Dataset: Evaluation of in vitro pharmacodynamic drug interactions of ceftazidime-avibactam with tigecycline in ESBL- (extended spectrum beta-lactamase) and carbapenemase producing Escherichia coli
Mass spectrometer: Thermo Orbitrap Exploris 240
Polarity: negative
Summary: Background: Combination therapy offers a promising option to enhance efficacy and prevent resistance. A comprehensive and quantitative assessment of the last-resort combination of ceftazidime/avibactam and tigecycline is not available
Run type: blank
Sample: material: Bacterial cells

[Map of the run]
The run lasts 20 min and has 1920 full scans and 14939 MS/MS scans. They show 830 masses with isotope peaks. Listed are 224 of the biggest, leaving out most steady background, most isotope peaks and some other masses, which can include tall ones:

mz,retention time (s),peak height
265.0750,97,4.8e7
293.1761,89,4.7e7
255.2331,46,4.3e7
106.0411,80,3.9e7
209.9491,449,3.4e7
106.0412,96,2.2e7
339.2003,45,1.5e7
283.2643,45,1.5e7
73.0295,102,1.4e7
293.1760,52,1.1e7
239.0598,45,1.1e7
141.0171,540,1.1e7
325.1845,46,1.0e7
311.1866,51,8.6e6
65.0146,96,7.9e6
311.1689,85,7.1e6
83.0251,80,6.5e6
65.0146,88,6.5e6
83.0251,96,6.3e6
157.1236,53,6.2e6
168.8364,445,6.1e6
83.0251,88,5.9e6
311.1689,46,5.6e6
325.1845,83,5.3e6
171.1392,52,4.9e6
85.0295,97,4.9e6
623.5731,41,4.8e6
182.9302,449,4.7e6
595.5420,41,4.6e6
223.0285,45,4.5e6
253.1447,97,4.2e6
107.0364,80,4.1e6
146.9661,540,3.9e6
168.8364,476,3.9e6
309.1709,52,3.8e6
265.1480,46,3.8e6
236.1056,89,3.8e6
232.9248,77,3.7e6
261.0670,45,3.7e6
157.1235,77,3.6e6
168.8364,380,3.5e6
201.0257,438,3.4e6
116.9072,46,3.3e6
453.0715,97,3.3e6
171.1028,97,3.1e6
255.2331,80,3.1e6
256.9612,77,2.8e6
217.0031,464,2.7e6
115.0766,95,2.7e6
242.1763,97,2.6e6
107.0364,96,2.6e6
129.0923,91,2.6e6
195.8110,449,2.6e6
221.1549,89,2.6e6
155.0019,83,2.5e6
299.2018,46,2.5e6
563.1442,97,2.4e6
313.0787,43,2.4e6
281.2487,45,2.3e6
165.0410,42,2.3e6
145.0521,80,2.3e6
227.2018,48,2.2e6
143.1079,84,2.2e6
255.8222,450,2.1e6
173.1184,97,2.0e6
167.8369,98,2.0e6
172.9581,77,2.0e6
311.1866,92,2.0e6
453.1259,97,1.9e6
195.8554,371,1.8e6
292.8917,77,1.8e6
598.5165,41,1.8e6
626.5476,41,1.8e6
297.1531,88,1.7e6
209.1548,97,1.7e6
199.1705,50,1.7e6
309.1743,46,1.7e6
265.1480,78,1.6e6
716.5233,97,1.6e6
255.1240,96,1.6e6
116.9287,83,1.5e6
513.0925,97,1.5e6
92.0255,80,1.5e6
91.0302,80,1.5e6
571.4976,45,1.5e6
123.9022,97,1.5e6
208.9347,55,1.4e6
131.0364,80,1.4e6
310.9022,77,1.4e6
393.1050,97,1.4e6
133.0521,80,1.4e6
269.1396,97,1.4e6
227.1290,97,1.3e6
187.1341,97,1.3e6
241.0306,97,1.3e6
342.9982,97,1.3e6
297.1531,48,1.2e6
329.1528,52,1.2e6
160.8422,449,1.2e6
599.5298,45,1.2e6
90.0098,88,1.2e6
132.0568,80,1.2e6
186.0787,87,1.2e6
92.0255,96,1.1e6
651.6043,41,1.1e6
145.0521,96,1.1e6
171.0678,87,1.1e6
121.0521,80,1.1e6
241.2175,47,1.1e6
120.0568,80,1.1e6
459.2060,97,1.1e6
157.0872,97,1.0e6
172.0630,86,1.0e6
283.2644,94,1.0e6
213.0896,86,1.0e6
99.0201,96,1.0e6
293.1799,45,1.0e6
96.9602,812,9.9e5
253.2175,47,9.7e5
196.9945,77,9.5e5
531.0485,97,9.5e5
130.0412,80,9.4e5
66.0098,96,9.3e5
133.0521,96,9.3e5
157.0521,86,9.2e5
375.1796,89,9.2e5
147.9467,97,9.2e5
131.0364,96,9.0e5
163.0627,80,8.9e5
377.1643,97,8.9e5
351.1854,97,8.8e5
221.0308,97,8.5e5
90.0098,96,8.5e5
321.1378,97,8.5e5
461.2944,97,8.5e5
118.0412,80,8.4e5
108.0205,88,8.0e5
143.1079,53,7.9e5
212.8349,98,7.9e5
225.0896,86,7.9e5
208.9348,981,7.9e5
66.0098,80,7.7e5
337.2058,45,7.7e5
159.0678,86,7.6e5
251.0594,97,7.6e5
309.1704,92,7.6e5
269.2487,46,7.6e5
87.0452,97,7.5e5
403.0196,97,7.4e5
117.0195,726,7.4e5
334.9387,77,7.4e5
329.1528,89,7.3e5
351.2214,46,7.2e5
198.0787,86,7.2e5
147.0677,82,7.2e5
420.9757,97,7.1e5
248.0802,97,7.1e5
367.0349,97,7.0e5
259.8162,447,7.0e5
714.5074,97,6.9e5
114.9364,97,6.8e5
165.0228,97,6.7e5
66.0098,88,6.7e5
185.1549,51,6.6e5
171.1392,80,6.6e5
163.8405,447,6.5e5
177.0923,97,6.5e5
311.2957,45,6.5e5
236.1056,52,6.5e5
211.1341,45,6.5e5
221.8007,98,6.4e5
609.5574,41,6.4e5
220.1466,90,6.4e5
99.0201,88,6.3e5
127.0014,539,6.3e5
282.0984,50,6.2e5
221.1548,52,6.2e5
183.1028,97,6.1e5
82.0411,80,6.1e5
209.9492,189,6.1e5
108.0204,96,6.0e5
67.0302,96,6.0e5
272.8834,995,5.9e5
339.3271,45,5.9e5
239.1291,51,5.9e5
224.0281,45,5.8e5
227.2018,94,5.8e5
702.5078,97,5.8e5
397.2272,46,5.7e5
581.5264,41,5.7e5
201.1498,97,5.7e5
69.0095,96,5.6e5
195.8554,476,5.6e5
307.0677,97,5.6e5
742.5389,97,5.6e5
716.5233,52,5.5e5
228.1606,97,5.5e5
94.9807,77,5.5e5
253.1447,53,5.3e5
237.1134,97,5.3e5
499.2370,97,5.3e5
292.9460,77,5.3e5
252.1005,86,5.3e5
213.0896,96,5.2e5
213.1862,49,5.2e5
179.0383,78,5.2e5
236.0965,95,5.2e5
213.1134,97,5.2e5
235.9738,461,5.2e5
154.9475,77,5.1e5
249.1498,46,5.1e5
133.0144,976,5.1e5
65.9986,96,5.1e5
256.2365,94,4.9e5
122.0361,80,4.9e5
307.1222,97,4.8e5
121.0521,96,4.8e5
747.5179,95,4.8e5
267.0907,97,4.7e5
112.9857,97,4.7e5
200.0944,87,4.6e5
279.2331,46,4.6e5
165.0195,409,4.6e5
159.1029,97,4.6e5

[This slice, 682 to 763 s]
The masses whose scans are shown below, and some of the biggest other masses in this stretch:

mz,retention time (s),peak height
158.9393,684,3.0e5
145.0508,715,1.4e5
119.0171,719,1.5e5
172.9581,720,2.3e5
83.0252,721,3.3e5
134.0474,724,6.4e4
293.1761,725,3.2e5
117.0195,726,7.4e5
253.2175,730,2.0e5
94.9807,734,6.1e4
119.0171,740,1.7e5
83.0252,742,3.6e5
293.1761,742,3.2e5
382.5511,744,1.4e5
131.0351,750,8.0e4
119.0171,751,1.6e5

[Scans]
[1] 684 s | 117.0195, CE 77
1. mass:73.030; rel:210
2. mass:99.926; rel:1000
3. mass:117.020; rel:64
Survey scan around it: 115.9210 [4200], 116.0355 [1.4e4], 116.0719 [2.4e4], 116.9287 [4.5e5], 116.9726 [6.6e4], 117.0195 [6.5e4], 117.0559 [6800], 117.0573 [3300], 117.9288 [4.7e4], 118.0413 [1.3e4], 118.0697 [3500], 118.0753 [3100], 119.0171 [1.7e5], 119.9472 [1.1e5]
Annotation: The ion is C4H5O4-. The spectrum may be mixed.

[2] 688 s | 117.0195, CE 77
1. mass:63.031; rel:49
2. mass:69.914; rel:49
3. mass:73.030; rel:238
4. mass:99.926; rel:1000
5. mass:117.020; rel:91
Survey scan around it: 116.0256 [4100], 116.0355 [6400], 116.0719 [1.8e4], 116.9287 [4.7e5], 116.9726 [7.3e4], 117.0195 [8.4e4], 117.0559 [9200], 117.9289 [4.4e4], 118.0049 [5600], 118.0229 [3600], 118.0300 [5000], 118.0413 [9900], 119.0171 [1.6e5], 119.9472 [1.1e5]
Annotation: Reads as inorganic or metal-containing ion. Estimated probability 0.80. The spectrum may be mixed.

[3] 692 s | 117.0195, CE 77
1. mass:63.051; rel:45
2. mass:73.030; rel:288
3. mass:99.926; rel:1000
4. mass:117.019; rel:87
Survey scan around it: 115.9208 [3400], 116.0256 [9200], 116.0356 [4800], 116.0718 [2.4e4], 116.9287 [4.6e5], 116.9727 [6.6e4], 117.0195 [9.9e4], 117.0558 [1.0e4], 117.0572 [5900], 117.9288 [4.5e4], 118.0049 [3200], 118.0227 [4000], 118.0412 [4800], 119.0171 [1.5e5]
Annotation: The ion is C4H5O4-. The spectrum may be mixed.

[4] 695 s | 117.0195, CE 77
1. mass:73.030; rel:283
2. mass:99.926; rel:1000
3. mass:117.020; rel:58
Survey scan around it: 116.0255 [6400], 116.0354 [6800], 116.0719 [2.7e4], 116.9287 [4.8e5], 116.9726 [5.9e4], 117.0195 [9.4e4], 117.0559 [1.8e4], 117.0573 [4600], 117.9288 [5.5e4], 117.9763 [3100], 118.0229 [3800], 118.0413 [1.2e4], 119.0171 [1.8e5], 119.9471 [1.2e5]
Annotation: The ion is C4H5O4-. The spectrum may be mixed.

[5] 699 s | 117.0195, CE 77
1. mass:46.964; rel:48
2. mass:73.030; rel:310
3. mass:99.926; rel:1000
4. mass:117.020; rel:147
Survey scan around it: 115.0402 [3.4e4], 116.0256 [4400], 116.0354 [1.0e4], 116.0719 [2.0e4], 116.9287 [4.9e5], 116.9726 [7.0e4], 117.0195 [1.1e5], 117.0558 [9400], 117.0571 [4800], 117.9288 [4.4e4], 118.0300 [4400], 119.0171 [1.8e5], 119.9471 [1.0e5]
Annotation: Best ion formula, uncertain: C4H5O4-. The spectrum may be mixed.

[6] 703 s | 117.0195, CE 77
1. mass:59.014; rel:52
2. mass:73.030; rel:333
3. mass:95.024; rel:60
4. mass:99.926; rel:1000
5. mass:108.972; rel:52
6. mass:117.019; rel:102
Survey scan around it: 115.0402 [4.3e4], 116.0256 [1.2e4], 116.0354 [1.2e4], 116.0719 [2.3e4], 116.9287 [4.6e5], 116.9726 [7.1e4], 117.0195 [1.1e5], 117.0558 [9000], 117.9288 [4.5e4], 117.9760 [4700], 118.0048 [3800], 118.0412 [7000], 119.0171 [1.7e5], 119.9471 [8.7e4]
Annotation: The ion is C4H5O4-. The spectrum may be mixed.

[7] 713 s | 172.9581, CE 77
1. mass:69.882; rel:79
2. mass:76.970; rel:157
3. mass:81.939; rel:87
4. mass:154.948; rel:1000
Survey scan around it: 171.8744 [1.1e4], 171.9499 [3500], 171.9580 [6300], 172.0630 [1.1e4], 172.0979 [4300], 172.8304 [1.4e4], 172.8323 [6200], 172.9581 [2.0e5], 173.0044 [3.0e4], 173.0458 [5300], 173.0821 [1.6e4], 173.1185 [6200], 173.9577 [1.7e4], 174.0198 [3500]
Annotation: The ion is C2H5O5S2-. A better scan would help confirm this. Estimated probability 0.93.
Assigned peaks:
  76.970 CHO2S-
  154.948 C2H3O4S2-

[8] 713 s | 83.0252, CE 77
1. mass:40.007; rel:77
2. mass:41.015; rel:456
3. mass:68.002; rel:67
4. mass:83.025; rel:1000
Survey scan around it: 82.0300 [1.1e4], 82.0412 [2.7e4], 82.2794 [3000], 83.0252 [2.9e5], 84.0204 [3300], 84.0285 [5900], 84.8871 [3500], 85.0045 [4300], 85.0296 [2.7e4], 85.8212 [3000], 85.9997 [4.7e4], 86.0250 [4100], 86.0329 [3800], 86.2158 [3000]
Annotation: Likely formula C3H4N2O ([M-H]-, ion C3H3N2O-). Estimated probability 0.99.
Assigned peaks:
  68.002 C2N2O-•
  83.025 C3H3N2O- precursor
Candidates for C3H4N2O [M-H]-, with the chance of each:
  N-cyanoacetamide, CC(=O)NC#N 43%
  not listed 57%

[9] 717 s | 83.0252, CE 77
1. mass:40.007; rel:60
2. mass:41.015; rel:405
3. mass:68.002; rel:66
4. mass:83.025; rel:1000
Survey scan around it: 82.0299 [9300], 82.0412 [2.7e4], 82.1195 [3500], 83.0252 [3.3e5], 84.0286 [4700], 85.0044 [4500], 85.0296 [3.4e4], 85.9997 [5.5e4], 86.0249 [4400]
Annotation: Likely formula C3H4N2O ([M-H]-, ion C3H3N2O-). Estimated probability 0.99.
Assigned peaks:
  68.002 C2N2O-•
  83.025 C3H3N2O- precursor
Candidates for C3H4N2O [M-H]-, with the chance of each:
  N-cyanoacetamide, CC(=O)NC#N 43%
  not listed 57%

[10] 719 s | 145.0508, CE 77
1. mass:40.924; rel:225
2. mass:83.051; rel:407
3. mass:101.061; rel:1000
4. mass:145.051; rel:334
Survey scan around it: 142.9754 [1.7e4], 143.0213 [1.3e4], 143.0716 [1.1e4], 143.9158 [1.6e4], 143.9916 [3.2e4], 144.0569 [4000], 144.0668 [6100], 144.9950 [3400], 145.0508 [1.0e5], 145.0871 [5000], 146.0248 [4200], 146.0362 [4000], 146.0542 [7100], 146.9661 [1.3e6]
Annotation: The ion is C6H9O4-. Estimated probability 1.00.
Assigned peaks:
  83.051 C5H7O-
  101.061 C5H9O2-
  145.051 C6H9O4- precursor

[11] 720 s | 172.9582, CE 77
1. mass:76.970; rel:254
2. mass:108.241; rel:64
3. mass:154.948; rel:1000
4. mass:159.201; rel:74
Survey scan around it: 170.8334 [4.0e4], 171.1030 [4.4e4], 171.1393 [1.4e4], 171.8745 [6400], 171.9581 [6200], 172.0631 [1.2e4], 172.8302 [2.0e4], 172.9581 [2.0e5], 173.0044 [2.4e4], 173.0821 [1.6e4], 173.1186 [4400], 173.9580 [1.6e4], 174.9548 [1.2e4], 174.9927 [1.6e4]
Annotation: The ion is C2H5O5S2-. Estimated probability 0.95.
Assigned peaks:
  76.970 CHO2S-
  154.948 C2H3O4S2-

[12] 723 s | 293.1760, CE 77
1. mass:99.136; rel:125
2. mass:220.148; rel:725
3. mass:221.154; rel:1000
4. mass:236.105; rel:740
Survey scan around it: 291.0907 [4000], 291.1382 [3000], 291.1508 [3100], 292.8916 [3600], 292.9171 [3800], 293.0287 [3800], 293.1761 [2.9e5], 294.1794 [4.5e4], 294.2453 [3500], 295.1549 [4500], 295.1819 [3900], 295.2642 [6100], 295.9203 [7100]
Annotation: Likely formula C17H26O4 ([M-H]-, ion C17H25O4-). Estimated probability 0.97.
Assigned peaks:
  220.148 C14H20O2-•
  221.154 C14H21O2-
  236.105 C13H16O4-•
Candidates for C17H26O4 [M-H]-, with the chance of each:
  CC(C)(C)C1=CC(O)(CCC(=O)O)C=C(C(C)(C)C)C1=O 36%
  CCOC(=O)C1=CC(O)(C(C)(C)C)C(=O)C(C(C)(C)C)=C1 4%
  (3,5-ditert-butyl-4-hydroxyphenyl) 3-hydroxypropanoate, CC(C)(C)c1cc(OC(=O)CCO)cc(C(C)(C)C)c1O 4%
  not listed 56%

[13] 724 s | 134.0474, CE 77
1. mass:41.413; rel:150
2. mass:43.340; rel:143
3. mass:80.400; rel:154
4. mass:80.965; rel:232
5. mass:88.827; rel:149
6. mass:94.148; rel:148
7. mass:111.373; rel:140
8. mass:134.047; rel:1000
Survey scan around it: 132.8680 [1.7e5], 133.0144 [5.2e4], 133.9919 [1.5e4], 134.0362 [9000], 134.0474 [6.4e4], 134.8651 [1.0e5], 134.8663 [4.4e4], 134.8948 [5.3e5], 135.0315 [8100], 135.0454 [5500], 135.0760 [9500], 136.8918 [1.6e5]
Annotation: The ion is C5H4N5-. A better scan would help confirm this. Much of the strong signal is not assigned to this ion.

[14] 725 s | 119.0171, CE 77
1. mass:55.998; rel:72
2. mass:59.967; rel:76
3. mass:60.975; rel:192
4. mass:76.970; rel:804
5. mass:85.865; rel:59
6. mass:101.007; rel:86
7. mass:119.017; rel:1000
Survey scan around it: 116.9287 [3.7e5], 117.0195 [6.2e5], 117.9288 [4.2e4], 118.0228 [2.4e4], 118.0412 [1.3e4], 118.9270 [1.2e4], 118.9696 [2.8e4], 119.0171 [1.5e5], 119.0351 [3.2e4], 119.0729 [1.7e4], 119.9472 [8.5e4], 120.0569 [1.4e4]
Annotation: Best ion formula, uncertain: C4H7O2S-. Estimated probability 0.51.
Assigned peaks:
  60.975 CHOS-
  76.970 CHO2S-
  101.007 C4H5OS-
  119.017 C4H7O2S- precursor

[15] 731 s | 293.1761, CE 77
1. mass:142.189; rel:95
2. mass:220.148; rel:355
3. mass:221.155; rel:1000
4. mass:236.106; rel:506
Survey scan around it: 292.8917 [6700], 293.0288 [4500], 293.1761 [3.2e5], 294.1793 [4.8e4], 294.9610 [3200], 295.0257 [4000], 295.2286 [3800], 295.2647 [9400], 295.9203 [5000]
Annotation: Likely formula C17H26O4 ([M-H]-, ion C17H25O4-). Estimated probability 0.97.
Assigned peaks:
  220.148 C14H20O2-•
  221.155 C14H21O2-
  236.106 C13H16O4-•
Candidates for C17H26O4 [M-H]-, with the chance of each:
  CC(C)(C)C1=CC(O)(CCC(=O)O)C=C(C(C)(C)C)C1=O 36%
  CCOC(=O)C1=CC(O)(C(C)(C)C)C(=O)C(C(C)(C)C)=C1 4%
  (3,5-ditert-butyl-4-hydroxyphenyl) 3-hydroxypropanoate, CC(C)(C)c1cc(OC(=O)CCO)cc(C(C)(C)C)c1O 4%
  not listed 56%

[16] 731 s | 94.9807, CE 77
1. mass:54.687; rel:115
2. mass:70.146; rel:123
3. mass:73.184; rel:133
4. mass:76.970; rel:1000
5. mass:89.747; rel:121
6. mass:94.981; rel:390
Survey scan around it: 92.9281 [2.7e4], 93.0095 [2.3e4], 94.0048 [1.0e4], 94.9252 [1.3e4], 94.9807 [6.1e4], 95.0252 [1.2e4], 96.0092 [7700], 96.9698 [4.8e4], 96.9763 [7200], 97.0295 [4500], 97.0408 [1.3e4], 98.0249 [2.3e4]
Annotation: Best ion formula, uncertain: CH3O3S-. Another ion of the same compound would help confirm this. Estimated probability 0.86.
Assigned peaks:
  76.970 CHO2S-
  94.981 CH3O3S- precursor

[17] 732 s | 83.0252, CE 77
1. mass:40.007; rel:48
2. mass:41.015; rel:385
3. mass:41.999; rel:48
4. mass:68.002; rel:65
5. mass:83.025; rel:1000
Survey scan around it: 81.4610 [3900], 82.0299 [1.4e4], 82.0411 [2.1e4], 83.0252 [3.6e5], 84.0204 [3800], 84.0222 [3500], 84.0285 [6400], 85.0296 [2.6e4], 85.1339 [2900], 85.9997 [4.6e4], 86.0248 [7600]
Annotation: Likely formula C3H4N2O ([M-H]-, ion C3H3N2O-). Estimated probability 0.99.
Assigned peaks:
  41.999 CNO-
  68.002 C2N2O-•
  83.025 C3H3N2O- precursor
Candidates for C3H4N2O [M-H]-, with the chance of each:
  N-cyanoacetamide, CC(=O)NC#N 43%
  not listed 57%

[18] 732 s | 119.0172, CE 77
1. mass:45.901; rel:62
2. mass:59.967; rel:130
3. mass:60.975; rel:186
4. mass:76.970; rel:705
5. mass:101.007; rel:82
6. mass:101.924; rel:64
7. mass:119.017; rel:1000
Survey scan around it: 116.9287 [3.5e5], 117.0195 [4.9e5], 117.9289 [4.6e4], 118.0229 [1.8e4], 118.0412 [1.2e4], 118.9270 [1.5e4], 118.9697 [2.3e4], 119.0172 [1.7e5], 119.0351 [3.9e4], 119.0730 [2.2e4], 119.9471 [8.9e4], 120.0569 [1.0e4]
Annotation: Best ion formula, uncertain: C4H7O2S-. Estimated probability 0.51.
Assigned peaks:
  60.975 CHOS-
  76.970 CHO2S-
  101.007 C4H5OS-
  119.017 C4H7O2S- precursor

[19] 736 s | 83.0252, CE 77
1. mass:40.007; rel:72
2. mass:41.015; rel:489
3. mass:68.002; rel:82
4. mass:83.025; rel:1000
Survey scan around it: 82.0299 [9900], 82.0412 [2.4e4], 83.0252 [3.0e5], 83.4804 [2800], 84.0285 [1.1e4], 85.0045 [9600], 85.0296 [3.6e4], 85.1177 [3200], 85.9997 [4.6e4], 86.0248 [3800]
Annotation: Likely formula C3H4N2O ([M-H]-, ion C3H3N2O-). Estimated probability 0.99.
Assigned peaks:
  68.002 C2N2O-•
  83.025 C3H3N2O- precursor
Candidates for C3H4N2O [M-H]-, with the chance of each:
  N-cyanoacetamide, CC(=O)NC#N 43%
  not listed 57%

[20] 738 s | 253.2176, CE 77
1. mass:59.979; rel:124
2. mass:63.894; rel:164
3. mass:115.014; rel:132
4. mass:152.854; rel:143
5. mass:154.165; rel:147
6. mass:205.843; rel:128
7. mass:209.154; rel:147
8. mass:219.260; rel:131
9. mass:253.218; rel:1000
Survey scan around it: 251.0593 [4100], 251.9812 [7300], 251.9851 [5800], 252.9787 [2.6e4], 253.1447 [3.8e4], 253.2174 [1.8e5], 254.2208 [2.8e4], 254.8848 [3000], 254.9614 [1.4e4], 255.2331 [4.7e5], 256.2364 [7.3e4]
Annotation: The ion is C16H29O2-. A better scan would help confirm this.

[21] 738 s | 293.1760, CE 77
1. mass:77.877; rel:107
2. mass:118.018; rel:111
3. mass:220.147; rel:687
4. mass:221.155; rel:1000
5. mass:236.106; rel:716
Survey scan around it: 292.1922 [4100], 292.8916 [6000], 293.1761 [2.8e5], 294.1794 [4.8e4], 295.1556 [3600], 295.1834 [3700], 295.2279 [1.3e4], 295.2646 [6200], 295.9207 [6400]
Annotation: Likely formula C17H26O4 ([M-H]-, ion C17H25O4-). Estimated probability 0.96.
Assigned peaks:
  220.147 C14H20O2-•
  221.155 C14H21O2-
  236.106 C13H16O4-•
Candidates for C17H26O4 [M-H]-, with the chance of each:
  CC(C)(C)C1=CC(O)(CCC(=O)O)C=C(C(C)(C)C)C1=O 36%
  CCOC(=O)C1=CC(O)(C(C)(C)C)C(=O)C(C(C)(C)C)=C1 4%
  (3,5-ditert-butyl-4-hydroxyphenyl) 3-hydroxypropanoate, CC(C)(C)c1cc(OC(=O)CCO)cc(C(C)(C)C)c1O 4%
  not listed 56%

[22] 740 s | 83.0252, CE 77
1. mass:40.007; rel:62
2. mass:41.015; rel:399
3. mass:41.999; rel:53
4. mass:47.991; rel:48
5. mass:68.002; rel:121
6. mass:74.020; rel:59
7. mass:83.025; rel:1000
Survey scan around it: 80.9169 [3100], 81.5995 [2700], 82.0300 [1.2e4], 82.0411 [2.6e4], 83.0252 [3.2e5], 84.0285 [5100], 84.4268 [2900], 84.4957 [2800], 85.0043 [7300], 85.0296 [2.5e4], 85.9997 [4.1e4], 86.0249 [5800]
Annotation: Likely formula C3H4N2O ([M-H]-, ion C3H3N2O-). Estimated probability 0.96.
Assigned peaks:
  41.999 CNO-
  68.002 C2N2O-•
  83.025 C3H3N2O- precursor
Candidates for C3H4N2O [M-H]-, with the chance of each:
  N-cyanoacetamide, CC(=O)NC#N 43%
  not listed 57%

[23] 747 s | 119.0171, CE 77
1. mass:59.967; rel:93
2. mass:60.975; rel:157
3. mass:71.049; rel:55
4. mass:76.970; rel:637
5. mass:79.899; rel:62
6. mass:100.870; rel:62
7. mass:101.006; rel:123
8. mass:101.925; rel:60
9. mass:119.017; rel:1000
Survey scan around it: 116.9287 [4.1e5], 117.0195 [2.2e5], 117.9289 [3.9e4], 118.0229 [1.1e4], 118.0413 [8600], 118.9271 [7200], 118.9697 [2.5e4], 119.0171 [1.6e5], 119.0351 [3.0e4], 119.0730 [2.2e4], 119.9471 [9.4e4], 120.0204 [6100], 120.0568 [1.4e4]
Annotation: Best ion formula, uncertain: C4H7O2S-. Estimated probability 0.51.
Assigned peaks:
  60.975 CHOS-
  76.970 CHO2S-
  101.006 C4H5OS-
  119.017 C4H7O2S- precursor

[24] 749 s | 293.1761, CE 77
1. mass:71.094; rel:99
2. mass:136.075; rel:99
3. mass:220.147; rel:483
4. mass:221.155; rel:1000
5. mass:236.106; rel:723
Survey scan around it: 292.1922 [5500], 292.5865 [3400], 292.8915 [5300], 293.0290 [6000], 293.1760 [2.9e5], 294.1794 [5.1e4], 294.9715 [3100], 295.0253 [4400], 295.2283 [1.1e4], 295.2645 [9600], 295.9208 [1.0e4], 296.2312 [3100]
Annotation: Likely formula C17H26O4 ([M-H]-, ion C17H25O4-). Estimated probability 0.97.
Assigned peaks:
  220.147 C14H20O2-•
  221.155 C14H21O2-
  236.106 C13H16O4-•
Candidates for C17H26O4 [M-H]-, with the chance of each:
  CC(C)(C)C1=CC(O)(CCC(=O)O)C=C(C(C)(C)C)C1=O 36%
  CCOC(=O)C1=CC(O)(C(C)(C)C)C(=O)C(C(C)(C)C)=C1 4%
  (3,5-ditert-butyl-4-hydroxyphenyl) 3-hydroxypropanoate, CC(C)(C)c1cc(OC(=O)CCO)cc(C(C)(C)C)c1O 4%
  not listed 56%

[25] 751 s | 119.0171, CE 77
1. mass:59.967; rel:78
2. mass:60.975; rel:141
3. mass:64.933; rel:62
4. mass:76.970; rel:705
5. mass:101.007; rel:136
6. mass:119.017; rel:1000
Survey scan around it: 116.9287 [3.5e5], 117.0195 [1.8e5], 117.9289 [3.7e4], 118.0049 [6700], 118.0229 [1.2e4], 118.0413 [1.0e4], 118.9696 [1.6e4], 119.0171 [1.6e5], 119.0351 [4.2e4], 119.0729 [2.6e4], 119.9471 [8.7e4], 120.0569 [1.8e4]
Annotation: Best ion formula, uncertain: C4H7O2S-. Estimated probability 0.51. Likely class: Sulfonyls.
Assigned peaks:
  60.975 CHOS-
  76.970 CHO2S-
  101.007 C4H5OS-
  119.017 C4H7O2S- precursor

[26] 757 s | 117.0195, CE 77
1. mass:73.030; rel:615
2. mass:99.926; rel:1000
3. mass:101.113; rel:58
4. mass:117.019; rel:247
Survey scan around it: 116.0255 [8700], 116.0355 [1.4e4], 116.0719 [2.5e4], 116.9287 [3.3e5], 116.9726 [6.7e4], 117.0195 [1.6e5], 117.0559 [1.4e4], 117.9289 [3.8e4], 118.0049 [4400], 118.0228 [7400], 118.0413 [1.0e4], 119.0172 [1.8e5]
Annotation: The ion is C4H5O4-. The spectrum may be mixed.

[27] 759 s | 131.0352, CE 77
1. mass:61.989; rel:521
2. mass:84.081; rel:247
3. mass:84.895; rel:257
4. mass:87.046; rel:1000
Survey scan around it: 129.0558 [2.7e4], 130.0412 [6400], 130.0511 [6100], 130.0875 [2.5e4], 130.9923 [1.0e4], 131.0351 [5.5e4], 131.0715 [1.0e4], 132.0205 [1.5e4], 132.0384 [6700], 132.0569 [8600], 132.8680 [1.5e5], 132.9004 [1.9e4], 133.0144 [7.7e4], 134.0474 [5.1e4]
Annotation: Best ion formula, uncertain: C5H7O4-. Much of the strong signal is not assigned to this ion.

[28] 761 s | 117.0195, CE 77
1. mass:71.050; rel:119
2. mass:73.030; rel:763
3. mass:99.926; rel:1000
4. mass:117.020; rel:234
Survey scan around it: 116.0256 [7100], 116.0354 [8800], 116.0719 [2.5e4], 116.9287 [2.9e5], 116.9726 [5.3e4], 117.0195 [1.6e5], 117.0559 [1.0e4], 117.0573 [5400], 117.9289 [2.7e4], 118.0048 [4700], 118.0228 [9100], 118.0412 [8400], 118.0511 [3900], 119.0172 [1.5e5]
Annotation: The ion is C4H5O4-. The spectrum may be mixed.

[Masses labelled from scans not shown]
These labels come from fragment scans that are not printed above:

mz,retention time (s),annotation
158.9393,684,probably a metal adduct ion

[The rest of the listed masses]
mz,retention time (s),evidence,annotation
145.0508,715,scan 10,C6H9O4-
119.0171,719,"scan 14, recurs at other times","tentatively C4H7O2S- (perhaps background, or a peak's tail)"
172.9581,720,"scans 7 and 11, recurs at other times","probably C2H5O5S2- (perhaps background, or a peak's tail)"
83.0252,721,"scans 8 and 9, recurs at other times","probably C3H4N2O [M-H]- (perhaps background, or a peak's tail)"
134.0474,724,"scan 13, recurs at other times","probably C5H4N5- (the spectrum may be mixed) (perhaps background, or a peak's tail)"
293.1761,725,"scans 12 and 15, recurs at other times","probably C17H26O4 [M-H]- (perhaps background, or a peak's tail)"
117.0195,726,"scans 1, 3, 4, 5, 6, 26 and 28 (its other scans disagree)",probably C4H5O4- (the spectrum may be mixed)
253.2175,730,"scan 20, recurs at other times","probably C16H29O2- (perhaps background, or a peak's tail)"
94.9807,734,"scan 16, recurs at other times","tentatively CH3O3S- (perhaps background, or a peak's tail)"
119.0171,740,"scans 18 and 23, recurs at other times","tentatively C4H7O2S- (perhaps background, or a peak's tail)"
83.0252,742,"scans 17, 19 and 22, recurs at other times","probably C3H4N2O [M-H]- (perhaps background, or a peak's tail)"
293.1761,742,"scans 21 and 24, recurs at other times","probably C17H26O4 [M-H]- (perhaps background, or a peak's tail)"
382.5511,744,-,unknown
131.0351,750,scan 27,tentatively C5H7O4- (the spectrum may be mixed)
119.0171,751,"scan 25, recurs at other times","tentatively C4H7O2S- (perhaps background, or a peak's tail)"